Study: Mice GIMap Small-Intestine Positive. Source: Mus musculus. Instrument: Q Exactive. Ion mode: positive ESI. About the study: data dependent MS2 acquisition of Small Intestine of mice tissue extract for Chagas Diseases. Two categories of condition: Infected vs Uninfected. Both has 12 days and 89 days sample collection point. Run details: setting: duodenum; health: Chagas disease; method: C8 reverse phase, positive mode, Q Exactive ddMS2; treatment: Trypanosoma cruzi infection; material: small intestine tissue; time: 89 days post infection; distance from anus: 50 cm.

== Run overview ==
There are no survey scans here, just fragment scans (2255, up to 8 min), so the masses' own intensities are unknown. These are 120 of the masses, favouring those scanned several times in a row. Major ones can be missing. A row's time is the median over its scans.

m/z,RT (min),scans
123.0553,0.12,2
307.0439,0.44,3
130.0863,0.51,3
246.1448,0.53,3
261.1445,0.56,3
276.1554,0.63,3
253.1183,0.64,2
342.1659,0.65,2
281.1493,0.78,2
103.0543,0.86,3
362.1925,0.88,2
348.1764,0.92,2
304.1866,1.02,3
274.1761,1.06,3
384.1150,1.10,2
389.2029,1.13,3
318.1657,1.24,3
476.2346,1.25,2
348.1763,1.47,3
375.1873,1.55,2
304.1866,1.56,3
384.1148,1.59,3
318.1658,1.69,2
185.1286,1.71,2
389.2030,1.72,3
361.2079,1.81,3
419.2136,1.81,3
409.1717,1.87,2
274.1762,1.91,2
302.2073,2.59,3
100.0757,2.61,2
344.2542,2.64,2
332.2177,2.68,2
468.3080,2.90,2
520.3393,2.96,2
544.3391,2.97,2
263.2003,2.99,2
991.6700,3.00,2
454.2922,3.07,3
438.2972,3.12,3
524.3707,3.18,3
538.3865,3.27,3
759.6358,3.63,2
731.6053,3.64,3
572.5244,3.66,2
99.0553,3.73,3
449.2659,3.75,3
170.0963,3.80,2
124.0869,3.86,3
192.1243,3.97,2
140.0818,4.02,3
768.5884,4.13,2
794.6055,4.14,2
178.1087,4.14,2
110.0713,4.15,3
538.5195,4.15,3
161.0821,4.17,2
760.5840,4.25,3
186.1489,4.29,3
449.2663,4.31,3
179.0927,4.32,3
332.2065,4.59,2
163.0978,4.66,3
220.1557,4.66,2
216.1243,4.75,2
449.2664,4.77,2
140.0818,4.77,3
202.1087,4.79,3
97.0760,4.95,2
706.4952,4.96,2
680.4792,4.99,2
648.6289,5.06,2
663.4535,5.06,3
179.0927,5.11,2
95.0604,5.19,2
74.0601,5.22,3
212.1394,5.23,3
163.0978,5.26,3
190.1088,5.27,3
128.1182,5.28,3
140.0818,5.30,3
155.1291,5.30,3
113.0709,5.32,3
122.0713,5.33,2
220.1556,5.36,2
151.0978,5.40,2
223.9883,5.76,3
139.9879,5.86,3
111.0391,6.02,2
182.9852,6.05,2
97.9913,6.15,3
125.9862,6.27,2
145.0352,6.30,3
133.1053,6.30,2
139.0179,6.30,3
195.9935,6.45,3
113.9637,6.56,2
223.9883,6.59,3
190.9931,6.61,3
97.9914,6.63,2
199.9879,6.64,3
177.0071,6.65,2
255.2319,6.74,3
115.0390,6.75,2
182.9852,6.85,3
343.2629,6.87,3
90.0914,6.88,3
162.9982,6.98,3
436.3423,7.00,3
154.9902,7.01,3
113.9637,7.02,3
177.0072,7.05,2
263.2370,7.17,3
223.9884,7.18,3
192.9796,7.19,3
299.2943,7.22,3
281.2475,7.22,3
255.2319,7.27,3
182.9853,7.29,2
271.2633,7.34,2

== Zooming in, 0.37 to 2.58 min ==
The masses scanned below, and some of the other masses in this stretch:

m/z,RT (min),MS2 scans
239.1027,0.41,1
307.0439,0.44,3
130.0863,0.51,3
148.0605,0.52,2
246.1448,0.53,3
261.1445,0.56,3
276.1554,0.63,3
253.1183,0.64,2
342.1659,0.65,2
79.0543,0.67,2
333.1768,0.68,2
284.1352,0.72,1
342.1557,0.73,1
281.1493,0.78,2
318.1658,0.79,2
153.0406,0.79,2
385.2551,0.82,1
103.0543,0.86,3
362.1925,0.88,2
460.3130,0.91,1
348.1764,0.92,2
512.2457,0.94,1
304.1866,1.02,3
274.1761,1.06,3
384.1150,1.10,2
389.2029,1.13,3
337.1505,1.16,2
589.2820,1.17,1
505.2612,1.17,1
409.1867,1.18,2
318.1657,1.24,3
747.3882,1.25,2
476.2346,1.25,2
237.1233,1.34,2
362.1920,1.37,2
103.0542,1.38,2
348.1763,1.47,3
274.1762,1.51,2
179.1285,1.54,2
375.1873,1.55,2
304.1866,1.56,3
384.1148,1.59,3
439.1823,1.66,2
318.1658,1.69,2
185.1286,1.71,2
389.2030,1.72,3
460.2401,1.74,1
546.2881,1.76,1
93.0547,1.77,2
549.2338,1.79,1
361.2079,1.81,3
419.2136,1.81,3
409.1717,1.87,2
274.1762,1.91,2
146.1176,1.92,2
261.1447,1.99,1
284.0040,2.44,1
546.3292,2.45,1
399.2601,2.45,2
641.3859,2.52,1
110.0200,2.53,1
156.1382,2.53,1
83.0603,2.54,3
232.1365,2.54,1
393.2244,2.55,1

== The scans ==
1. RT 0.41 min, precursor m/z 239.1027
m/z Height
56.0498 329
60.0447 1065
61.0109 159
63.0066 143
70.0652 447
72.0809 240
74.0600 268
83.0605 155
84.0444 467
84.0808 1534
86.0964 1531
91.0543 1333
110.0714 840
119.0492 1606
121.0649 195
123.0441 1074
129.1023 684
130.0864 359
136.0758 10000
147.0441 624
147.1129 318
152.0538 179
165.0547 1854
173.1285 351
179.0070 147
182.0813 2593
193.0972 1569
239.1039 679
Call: Level 3: C11H14N2O4 | [M+H]+ | Gly-Tyr or isomer | NCC(=O)NC(Cc1ccc(O)cc1)C(=O)O. Compound class: Organic acids and derivatives / Carboxylic acids and derivatives.
Annotated peaks: 91.0543 C7H7+; 119.0492 C8H7O+; 121.0649 C8H9O+; 123.0441 C7H7O2+; 136.0758 C8H10NO+; 147.0441 C9H7O2+; 165.0547 C9H9O3+; 182.0813 C9H12NO3+; 193.0972 C10H13N2O2+; 239.1039 precursor

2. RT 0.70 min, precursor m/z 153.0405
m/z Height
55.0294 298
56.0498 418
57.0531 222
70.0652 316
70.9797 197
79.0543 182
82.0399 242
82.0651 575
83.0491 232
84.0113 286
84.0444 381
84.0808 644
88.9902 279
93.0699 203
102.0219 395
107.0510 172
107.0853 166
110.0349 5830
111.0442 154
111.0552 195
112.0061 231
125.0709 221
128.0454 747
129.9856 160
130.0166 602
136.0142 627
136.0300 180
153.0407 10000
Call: Ion C5H5N4O2+, likely [M+H]+ of C5H4N4O2; structure open.
Chance of each structure for C5H4N4O2 [M+H]+: Oxypurinol, O=c1nc2[nH][nH]cc-2c(=O)[nH]1 (12%); none of these (88%)
Annotated peaks: 55.0294 C2H3N2+; 82.0399 C3H4N3+; 110.0349 C4H4N3O+; 153.0407 precursor

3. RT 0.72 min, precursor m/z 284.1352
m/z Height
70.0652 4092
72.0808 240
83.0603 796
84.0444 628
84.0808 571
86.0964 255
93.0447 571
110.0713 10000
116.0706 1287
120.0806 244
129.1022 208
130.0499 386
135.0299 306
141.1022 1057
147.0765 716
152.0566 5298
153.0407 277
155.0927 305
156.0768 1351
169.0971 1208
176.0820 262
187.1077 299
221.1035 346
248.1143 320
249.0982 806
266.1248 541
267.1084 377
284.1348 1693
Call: Ion C11H18N5O4+, likely [M+H]+ of C11H17N5O4; structure open. Likely class: Carboxylic acids and derivatives.
Chance of each structure for C11H17N5O4 [M+H]+: Histidylglutamine, NC(=O)CCC(NC(=O)C(N)Cc1c[nH]cn1)C(=O)O (11%); glutaminylhistidine, NC(=O)CCC(N)C(=O)NC(Cc1cnc[nH]1)C(=O)O (5%); none of these (84%)
Annotated peaks: 70.0652 C4H8N+; 83.0603 C4H7N2+; 84.0444 C4H6NO+; 84.0808 C5H10N+; 93.0447 C5H5N2+; 110.0713 C5H8N3+; 116.0706 C5H10NO2+; 141.1022 C7H13N2O+; 147.0765 C5H11N2O3+; 152.0566 C5H6N5O+; 156.0768 C6H10N3O2+; 169.0971 C8H13N2O2+; 249.0982 C11H13N4O3+; 266.1248 C11H16N5O3+; 284.1348 precursor

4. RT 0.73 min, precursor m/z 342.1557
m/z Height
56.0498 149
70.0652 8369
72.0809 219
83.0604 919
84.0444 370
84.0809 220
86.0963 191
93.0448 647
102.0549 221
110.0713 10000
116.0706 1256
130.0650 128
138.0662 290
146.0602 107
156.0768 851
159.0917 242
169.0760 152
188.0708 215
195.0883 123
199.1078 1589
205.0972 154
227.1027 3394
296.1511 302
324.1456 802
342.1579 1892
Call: Composition C17H20N5O3+; not identified further. Likely class: Carboxylic acids and derivatives.
Annotated peaks: 70.0652 C4H8N+; 83.0604 C4H7N2+; 93.0448 C5H5N2+; 110.0713 C5H8N3+; 116.0706 C5H10NO2+; 156.0768 C6H10N3O2+; 199.1078 C9H15N2O3+; 324.1456 C17H18N5O2+; 342.1579 precursor

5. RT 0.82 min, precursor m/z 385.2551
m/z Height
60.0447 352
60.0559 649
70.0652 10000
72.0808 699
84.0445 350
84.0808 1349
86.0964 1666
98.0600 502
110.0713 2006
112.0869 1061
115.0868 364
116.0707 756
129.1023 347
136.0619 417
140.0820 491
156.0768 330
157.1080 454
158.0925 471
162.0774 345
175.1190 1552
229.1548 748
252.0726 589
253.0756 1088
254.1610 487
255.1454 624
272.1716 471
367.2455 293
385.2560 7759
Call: Ion C17H33N6O4+, likely [M+H]+ of C17H32N6O4; structure open. Likely class: Polypeptides.
Chance of each structure for C17H32N6O4 [M+H]+: leucylprolylarginine, CC(C)CC(N)C(=O)N1CCCC1C(=O)NC(CCCN=C(N)N)C(=O)O (18%); Ile-Pro-Arg, CCC(C)C(N)C(=O)N1CCCC1C(=O)NC(CCCN=C(N)N)C(=O)O (12%); none of these (70%)
Annotated peaks: 70.0652 C4H8N+; 72.0808 C4H10N+; 84.0808 C5H10N+; 86.0964 C5H12N+; 98.0600 C5H8NO+; 110.0713 C5H8N3+; 112.0869 C5H10N3+; 116.0707 C5H10NO2+; 136.0619 C5H6N5+; 140.0820 C6H10N3O+; 157.1080 C6H13N4O+; 158.0925 C6H12N3O2+; 175.1190 C6H15N4O2+; 229.1548 C11H21N2O3+; 254.1610 C11H20N5O2+; 255.1454 C11H19N4O3+; 272.1716 C11H22N5O3+; 385.2560 precursor

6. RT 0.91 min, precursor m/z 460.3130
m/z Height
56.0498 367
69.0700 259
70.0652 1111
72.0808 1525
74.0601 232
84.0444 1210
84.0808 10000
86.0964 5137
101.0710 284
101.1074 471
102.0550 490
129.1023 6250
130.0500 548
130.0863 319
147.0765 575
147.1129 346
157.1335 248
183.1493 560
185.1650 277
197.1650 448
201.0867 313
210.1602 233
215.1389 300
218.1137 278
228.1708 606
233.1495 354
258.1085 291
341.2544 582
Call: Ion C21H42N5O6+, likely [M+H]+ of C21H41N5O6; structure open.
Chance of each structure for C21H41N5O6 [M+H]+: CC(C)CC(NC(=O)C(NC(=O)C(N)CCCCN)C(C)C)C(=O)NC(C(=O)O)C(C)O (in silico) (8%); CCC(C)C(NC(=O)C(NC(=O)C(N)CCCCN)C(C)C)C(=O)NC(C(=O)O)C(C)O (in silico) (3%); none of these (89%)
Annotated peaks: 70.0652 C4H8N+; 72.0808 C4H10N+; 84.0444 C4H6NO+; 84.0808 C5H10N+; 86.0964 C5H12N+; 101.1074 C5H13N2+; 102.0550 C4H8NO2+; 129.1023 C6H13N2O+; 130.0500 C5H8NO3+; 147.0765 C5H11N2O3+; 183.1493 C10H19N2O+; 197.1650 C11H21N2O+; 228.1708 C11H22N3O2+; 341.2544 C17H33N4O3+

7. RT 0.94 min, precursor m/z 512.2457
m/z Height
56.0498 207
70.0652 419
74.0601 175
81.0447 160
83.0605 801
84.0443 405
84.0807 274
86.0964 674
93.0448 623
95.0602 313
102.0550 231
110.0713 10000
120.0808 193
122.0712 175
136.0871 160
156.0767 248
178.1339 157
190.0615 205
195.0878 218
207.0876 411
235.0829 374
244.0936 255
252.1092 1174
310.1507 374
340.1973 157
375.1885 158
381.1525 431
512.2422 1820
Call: Ion C21H34N7O8+, likely [M+H]+ of C21H33N7O8; structure open.
Annotated peaks: 70.0652 C4H8N+; 83.0605 C4H7N2+; 84.0443 C4H6NO+; 86.0964 C5H12N+; 93.0448 C5H5N2+; 110.0713 C5H8N3+; 207.0876 C9H11N4O2+; 252.1092 C10H14N5O3+; 381.1525 C15H21N6O6+; 512.2422 precursor

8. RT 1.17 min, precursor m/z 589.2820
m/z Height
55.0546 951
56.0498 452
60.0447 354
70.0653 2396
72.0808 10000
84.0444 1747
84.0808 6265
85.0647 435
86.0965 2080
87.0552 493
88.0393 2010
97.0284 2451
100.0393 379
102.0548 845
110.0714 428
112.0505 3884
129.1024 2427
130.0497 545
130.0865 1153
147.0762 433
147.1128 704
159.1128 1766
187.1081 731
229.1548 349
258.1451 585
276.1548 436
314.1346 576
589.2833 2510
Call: Small ions: 159.1128 C7H15N2O2+, 147.1128 C6H15N2O2+, 130.0865 C6H12NO2+, 130.0497 C5H8NO3+, 129.1024 C6H13N2O+, 112.0505 C4H6N3O+, 102.0548 C4H8NO2+, 97.0284 C5H5O2+, 88.0393 C3H6NO2+, 86.0965 C5H12N+, 84.0808 C5H10N+, 84.0444 C4H6NO+, 72.0808 C4H10N+, 70.0653 C4H8N+, 55.0546 C4H7+.

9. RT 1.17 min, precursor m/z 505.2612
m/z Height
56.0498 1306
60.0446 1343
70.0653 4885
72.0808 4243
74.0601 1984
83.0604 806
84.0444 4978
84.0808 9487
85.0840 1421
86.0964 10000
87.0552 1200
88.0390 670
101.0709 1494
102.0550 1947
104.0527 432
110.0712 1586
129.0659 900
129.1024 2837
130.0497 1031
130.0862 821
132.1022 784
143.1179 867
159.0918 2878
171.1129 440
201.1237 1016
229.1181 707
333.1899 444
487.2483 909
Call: Candidate ion formulas, none certain: C19H41N2O13+ 0.17; C20H37N6O9+ 0.10. Small ions: 159.0918 C10H11N2+, 143.1179 C7H15N2O+, 132.1022 C6H14NO2+, 130.0862 C6H12NO2+, 130.0497 C5H8NO3+, 129.1024 C6H13N2O+, 129.0659 C5H9N2O2+, 110.0712 C5H8N3+, 102.0550 C4H8NO2+, 101.0709 C4H9N2O+, 88.0390 C3H6NO2+, 87.0552 C3H7N2O+, 86.0964 C5H12N+, 84.0808 C5H10N+, 84.0444 C4H6NO+, 83.0604 C4H7N2+, 74.0601 C3H8NO+, 72.0808 C4H10N+, 70.0653 C4H8N+, 60.0446 C2H6NO+, 56.0498 C3H6N+.

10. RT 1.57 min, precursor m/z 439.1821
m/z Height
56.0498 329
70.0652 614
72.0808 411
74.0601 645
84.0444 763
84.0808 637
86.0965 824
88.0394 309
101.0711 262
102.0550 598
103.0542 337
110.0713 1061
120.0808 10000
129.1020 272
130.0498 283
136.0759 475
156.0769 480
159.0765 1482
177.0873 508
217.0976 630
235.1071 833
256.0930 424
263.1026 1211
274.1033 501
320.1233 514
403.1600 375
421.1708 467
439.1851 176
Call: Ion C19H27N4O8+, likely [M+H]+ of C19H26N4O8; structure open. Likely class: Polypeptides.
Chance of each structure for C19H26N4O8 [M+H]+: CC(O)C(NC(=O)CNC(=O)C(CC(=O)O)NC(=O)C(N)Cc1ccccc1)C(=O)O (in silico) (20%); none of these (80%)
Annotated peaks: 70.0652 C4H8N+; 72.0808 C4H10N+; 74.0601 C3H8NO+; 84.0444 C4H6NO+; 84.0808 C5H10N+; 86.0965 C5H12N+; 102.0550 C4H8NO2+; 110.0713 C5H8N3+; 120.0808 C8H10N+; 136.0759 C8H10NO+; 156.0769 C6H10N3O2+; 159.0765 C6H11N2O3+; 177.0873 C6H13N2O4+; 217.0976 C12H13N2O2+; 235.1071 C12H15N2O3+; 256.0930 C10H14N3O5+; 263.1026 C13H15N2O4+; 274.1033 C10H16N3O6+; 320.1233 C15H18N3O5+; 421.1708 C19H25N4O7+; 439.1851 precursor

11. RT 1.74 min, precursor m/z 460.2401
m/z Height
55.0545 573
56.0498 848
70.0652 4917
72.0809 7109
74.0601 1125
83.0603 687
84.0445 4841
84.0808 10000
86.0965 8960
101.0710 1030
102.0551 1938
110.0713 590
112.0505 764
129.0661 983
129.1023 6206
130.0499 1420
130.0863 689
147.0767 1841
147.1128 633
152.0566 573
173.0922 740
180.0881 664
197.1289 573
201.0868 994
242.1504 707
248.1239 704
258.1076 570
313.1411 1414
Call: Ion C19H34N5O8+, likely [M+H]+ of C19H33N5O8; structure open.
Annotated peaks: 55.0545 C4H7+; 56.0498 C3H6N+; 70.0652 C4H8N+; 72.0809 C4H10N+; 74.0601 C3H8NO+; 83.0603 C4H7N2+; 84.0445 C4H6NO+; 84.0808 C5H10N+; 86.0965 C5H12N+; 101.0710 C4H9N2O+; 102.0551 C4H8NO2+; 110.0713 C5H8N3+; 112.0505 C4H6N3O+; 129.0661 C5H9N2O2+; 129.1023 C6H13N2O+; 130.0499 C5H8NO3+; 130.0863 C6H12NO2+; 147.0767 C5H11N2O3+; 147.1128 C6H15N2O2+; 152.0566 C5H6N5O+; 173.0922 C7H13N2O3+; 180.0881 C7H10N5O+; 197.1289 C10H17N2O2+; 201.0868 C8H13N2O4+; 242.1504 C11H20N3O3+; 248.1239 C9H18N3O5+; 258.1076 C10H16N3O5+; 313.1411 C17H19N3O3+•

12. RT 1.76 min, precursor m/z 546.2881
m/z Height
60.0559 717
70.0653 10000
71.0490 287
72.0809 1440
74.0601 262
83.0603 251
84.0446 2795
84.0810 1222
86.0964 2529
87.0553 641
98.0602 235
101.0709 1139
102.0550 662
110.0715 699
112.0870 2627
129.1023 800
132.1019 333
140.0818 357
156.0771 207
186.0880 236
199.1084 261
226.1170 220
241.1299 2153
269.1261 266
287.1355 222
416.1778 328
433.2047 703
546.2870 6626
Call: Ion C22H40N7O9+, likely [M+H]+ of C22H39N7O9; structure open. This scan alone may not settle the call.
Annotated peaks: 70.0653 C4H8N+; 72.0809 C4H10N+; 84.0446 C4H6NO+; 84.0810 C5H10N+; 86.0964 C5H12N+; 87.0553 C3H7N2O+; 101.0709 C4H9N2O+; 102.0550 C4H8NO2+; 110.0715 C5H8N3+; 112.0870 C5H10N3+; 129.1023 C6H13N2O+; 241.1299 C10H17N4O3+; 433.2047 C16H29N6O8+; 546.2870 precursor

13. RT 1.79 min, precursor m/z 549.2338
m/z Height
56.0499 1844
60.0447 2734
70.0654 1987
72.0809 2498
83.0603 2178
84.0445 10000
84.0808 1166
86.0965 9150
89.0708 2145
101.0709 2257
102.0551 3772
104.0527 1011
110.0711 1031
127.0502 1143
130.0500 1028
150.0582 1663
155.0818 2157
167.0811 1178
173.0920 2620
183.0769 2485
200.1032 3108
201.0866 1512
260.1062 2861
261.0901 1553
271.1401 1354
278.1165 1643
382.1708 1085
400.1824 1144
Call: Ion C21H37N6O9S+, likely [M+H]+ of C21H36N6O9S; structure open.
Annotated peaks: 56.0499 C3H6N+; 60.0447 C2H6NO+; 70.0654 C4H8N+; 72.0809 C4H10N+; 83.0603 C4H7N2+; 84.0445 C4H6NO+; 84.0808 C5H10N+; 86.0965 C5H12N+; 89.0708 C3H9N2O+; 101.0709 C4H9N2O+; 102.0551 C4H8NO2+; 104.0527 C4H10NS+; 110.0711 C5H8N3+; 127.0502 C5H7N2O2+; 130.0500 C5H8NO3+; 150.0582 C5H12NO2S+; 155.0818 C7H11N2O2+; 167.0811 C8H11N2O2+; 173.0920 C7H13N2O3+; 183.0769 C8H11N2O3+; 200.1032 C8H14N3O3+; 201.0866 C8H13N2O4+; 271.1401 C11H19N4O4+; 278.1165 C10H20N3O4S+; 400.1824 C16H26N5O7+

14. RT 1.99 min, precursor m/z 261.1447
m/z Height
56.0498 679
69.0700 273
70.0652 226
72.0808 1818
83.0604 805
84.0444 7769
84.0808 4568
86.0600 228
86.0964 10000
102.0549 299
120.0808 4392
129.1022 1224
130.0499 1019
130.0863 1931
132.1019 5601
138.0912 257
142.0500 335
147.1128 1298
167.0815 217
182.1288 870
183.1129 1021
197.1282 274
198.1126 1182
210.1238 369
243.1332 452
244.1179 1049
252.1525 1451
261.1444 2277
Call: Tentatively gamma-Glutamylleucine, CC(C)CC(NC(=O)CCC(N)C(=O)O)C(=O)O or a related isomer (C11H20N2O5, [M+H]+). Likely class: Carboxylic acids and derivatives.
Annotated peaks: 56.0498 C3H6N+; 72.0808 C4H10N+; 83.0604 C4H7N2+; 84.0444 C4H6NO+; 84.0808 C5H10N+; 86.0964 C5H12N+; 120.0808 C8H10N+; 129.1022 C6H13N2O+; 130.0499 C5H8NO3+; 130.0863 C6H12NO2+; 132.1019 C6H14NO2+; 147.1128 C6H15N2O2+; 183.1129 C9H15N2O2+; 198.1126 C10H16NO3+; 243.1332 C11H19N2O4+; 244.1179 C11H18NO5+; 261.1444 precursor

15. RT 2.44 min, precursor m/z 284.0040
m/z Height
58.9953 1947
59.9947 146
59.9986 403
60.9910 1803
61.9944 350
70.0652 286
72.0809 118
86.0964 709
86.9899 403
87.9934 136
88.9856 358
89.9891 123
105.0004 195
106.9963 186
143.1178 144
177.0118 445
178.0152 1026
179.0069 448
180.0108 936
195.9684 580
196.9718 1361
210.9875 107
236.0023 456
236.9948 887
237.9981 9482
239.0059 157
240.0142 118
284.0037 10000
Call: Mass differences fit CH2O2 to 237.9981.

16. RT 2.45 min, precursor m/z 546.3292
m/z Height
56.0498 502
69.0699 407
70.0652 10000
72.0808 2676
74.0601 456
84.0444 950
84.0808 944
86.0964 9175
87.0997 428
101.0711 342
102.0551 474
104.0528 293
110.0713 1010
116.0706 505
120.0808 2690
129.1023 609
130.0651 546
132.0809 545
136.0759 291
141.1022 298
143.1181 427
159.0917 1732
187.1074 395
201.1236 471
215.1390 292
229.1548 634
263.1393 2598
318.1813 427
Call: Ion C28H44N5O6+, likely [M+H]+ of C28H43N5O6; structure open. Likely class: Polypeptides. This scan alone may not settle the call.
Annotated peaks: 56.0498 C3H6N+; 69.0699 C5H9+; 70.0652 C4H8N+; 72.0808 C4H10N+; 74.0601 C3H8NO+; 84.0444 C4H6NO+; 84.0808 C5H10N+; 86.0964 C5H12N+; 102.0551 C4H8NO2+; 110.0713 C5H8N3+; 116.0706 C5H10NO2+; 120.0808 C8H10N+; 129.1023 C6H13N2O+; 130.0651 C9H8N+; 132.0809 C9H10N+; 143.1181 C7H15N2O+; 159.0917 C10H11N2+; 201.1236 C9H17N2O3+; 229.1548 C11H21N2O3+; 263.1393 C14H19N2O3+; 318.1813 C17H24N3O3+

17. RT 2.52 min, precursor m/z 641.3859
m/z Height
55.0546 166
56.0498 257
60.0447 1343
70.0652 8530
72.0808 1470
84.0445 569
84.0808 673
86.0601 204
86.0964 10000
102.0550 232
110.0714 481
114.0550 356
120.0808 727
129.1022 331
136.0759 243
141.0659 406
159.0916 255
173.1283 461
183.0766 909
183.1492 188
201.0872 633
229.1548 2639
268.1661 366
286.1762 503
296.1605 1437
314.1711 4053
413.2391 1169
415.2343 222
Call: Ion C30H53N6O9+, likely [M+H]+ of C30H52N6O9; structure open.
Annotated peaks: 60.0447 C2H6NO+; 70.0652 C4H8N+; 72.0808 C4H10N+; 84.0445 C4H6NO+; 84.0808 C5H10N+; 86.0964 C5H12N+; 110.0714 C5H8N3+; 120.0808 C8H10N+; 141.0659 C6H9N2O2+; 173.1283 C8H17N2O2+; 183.0766 C8H11N2O3+; 201.0872 C8H13N2O4+; 229.1548 C11H21N2O3+; 286.1762 C13H24N3O4+; 296.1605 C14H22N3O4+; 314.1711 C14H24N3O5+; 413.2391 C19H33N4O6+

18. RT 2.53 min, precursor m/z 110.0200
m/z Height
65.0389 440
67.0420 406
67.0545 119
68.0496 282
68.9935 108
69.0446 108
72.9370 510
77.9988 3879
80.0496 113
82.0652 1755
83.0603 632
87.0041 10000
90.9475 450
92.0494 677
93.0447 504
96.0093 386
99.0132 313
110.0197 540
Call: Unassigned.

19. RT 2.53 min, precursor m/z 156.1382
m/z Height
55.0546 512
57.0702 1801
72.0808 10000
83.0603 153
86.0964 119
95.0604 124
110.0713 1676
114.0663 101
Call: Ion C9H18NO+, likely [M+H]+ of C9H17NO; structure open.
Chance of each structure: Imagabalin, CCCC(C)CC(N)CC(=O)O as [M+H-H2O]+ (5%); 3-methyl-N-(2-methylprop-2-enyl)butanamide, C=C(C)CNC(=O)CC(C)C as [M+H]+ (3%); 1-pyrrolidin-1-ylpentan-1-one, CCCCC(=O)N1CCCC1 as [M+H]+ (3%); none of these (89%)
Annotated peaks: 55.0546 C4H7+; 57.0702 C4H9+; 72.0808 C4H10N+

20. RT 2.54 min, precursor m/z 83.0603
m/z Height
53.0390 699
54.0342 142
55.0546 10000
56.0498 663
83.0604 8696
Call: Ion C4H7N2+, likely [M+H]+ of C4H6N2; structure open.

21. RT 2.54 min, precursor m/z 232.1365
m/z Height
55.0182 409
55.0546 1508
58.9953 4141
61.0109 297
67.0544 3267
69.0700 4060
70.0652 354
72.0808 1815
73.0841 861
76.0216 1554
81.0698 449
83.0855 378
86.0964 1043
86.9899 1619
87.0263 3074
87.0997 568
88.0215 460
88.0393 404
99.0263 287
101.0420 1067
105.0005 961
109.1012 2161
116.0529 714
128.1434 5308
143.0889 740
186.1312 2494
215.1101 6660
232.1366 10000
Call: Likely 2-heptyl-1,3-thiazolidine-4-carboxylic acid, CCCCCCCC1NC(C(=O)O)CS1 (C11H21NO2S, [M+H]+). Likely class: Carboxylic acids and derivatives.
Chance of each structure for C11H21NO2S [M+H]+: 2-heptyl-1,3-thiazolidine-4-carboxylic acid, CCCCCCCC1NC(C(=O)O)CS1 (70%); 2-heptan-3-yl-1,3-thiazolidine-4-carboxylic acid, CCCCC(CC)C1NC(C(=O)O)CS1 (3%); none of these (27%)
Annotated peaks: 55.0182 C3H3O+; 55.0546 C4H7+; 58.9953 C2H3S+; 61.0109 C2H5S+; 67.0544 C5H7+; 69.0700 C5H9+; 70.0652 C4H8N+; 72.0808 C4H10N+; 76.0216 C2H6NS+; 81.0698 C6H9+; 83.0855 C6H11+; 86.0964 C5H12N+; 86.9899 C3H3OS+; 87.0263 C4H7S+; 88.0215 C3H6NS+; 88.0393 C3H6NO2+; 99.0263 C5H7S+; 101.0420 C5H9S+; 105.0005 C3H5O2S+; 109.1012 C8H13+; 116.0529 C5H10NS+; 128.1434 C8H18N+; 143.0889 C8H15S+; 186.1312 C10H20NS+; 215.1101 C11H19O2S+; 232.1366 precursor

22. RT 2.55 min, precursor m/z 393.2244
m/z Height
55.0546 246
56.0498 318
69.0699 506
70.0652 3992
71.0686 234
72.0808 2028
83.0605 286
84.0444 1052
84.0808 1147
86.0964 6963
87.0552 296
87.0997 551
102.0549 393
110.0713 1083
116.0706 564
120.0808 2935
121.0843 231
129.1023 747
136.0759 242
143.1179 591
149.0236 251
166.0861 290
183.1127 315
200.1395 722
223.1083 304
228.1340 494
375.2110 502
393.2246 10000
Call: Candidate ion formulas, none certain: C18H29N6O4+ 0.85. The first would be C18H28N6O4 as [M+H]+. Assuming C18H29N6O4+: fragment formulas: 228.1340 C10H18N3O3+, 223.1083 C11H15N2O3+, 200.1395 C9H18N3O2+, 183.1127 C9H15N2O2+, 166.0861 C9H12NO2+, 143.1179 C7H15N2O+, 129.1023 C6H13N2O+, 120.0808 C8H10N+, 116.0706 C5H10NO2+, 110.0713 C5H8N3+, 102.0549 C4H8NO2+, 87.0552 C3H7N2O+, 86.0964 C5H12N+, 84.0808 C5H10N+, 84.0444 C4H6NO+, 83.0605 C4H7N2+, 72.0808 C4H10N+, 70.0652 C4H8N+, 69.0699 C5H9+, 56.0498 C3H6N+.

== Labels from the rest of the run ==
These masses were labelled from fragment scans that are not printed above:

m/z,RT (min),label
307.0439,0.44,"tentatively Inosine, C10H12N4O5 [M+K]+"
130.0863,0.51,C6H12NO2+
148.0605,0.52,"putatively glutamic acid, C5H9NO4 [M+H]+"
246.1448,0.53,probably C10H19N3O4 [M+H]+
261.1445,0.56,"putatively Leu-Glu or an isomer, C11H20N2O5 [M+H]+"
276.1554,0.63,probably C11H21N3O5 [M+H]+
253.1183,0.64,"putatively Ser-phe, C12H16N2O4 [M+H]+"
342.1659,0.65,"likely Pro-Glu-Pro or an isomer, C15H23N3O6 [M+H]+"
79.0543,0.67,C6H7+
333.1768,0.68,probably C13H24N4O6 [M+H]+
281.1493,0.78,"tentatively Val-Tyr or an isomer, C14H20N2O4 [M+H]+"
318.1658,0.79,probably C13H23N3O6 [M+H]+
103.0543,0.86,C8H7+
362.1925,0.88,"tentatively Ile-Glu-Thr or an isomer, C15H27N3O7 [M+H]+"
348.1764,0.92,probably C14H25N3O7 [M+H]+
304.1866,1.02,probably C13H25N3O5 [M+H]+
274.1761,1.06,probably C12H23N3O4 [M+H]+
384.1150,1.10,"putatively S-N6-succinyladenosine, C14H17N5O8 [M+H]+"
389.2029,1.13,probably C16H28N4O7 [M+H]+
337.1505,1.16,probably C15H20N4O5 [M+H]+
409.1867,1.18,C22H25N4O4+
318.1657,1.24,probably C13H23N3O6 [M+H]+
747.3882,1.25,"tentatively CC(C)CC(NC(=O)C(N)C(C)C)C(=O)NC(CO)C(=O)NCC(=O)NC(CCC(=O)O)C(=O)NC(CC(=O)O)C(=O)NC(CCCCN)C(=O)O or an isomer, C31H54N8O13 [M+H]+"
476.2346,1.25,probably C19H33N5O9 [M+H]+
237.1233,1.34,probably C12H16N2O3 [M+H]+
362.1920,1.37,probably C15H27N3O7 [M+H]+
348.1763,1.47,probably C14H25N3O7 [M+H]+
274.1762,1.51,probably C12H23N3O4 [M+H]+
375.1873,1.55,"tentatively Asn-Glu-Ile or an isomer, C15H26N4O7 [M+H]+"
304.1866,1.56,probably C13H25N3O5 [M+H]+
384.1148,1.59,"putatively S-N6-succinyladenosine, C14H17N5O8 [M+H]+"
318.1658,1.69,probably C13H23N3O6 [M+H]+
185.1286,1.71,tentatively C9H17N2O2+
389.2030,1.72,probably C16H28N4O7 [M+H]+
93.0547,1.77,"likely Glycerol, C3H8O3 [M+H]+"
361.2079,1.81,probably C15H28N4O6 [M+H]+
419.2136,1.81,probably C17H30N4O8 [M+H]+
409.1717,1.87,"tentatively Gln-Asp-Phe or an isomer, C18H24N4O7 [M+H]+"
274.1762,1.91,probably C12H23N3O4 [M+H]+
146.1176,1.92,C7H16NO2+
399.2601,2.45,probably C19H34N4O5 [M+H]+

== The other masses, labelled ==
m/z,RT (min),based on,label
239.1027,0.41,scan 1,"tentatively Gly-Tyr or an isomer, C11H14N2O4 [M+H]+"
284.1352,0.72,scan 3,probably C11H17N5O4 [M+H]+
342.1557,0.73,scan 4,C17H20N5O3+
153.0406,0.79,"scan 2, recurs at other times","probably C5H4N4O2 [M+H]+ (perhaps background, or a peak's tail)"
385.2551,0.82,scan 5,probably C17H32N6O4 [M+H]+
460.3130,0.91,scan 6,probably C21H41N5O6 [M+H]+
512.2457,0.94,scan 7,probably C21H33N7O8 [M+H]+
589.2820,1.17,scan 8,unassigned
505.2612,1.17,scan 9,unassigned
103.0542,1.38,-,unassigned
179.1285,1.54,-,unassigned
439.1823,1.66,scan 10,probably C19H26N4O8 [M+H]+
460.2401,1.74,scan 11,probably C19H33N5O8 [M+H]+
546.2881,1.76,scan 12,probably C22H39N7O9 [M+H]+
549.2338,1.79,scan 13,probably C21H36N6O9S [M+H]+
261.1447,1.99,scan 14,"tentatively gamma-Glutamylleucine or an isomer, C11H20N2O5 [M+H]+"
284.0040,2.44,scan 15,unassigned
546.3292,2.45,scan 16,probably C28H43N5O6 [M+H]+
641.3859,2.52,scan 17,probably C30H52N6O9 [M+H]+
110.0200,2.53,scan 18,unassigned
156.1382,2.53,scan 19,probably C9H17NO [M+H]+
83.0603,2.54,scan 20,probably C4H6N2 [M+H]+
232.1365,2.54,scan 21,"likely 2-heptyl-1,3-thiazolidine-4-carboxylic acid, C11H21NO2S [M+H]+"
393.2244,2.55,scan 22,unassigned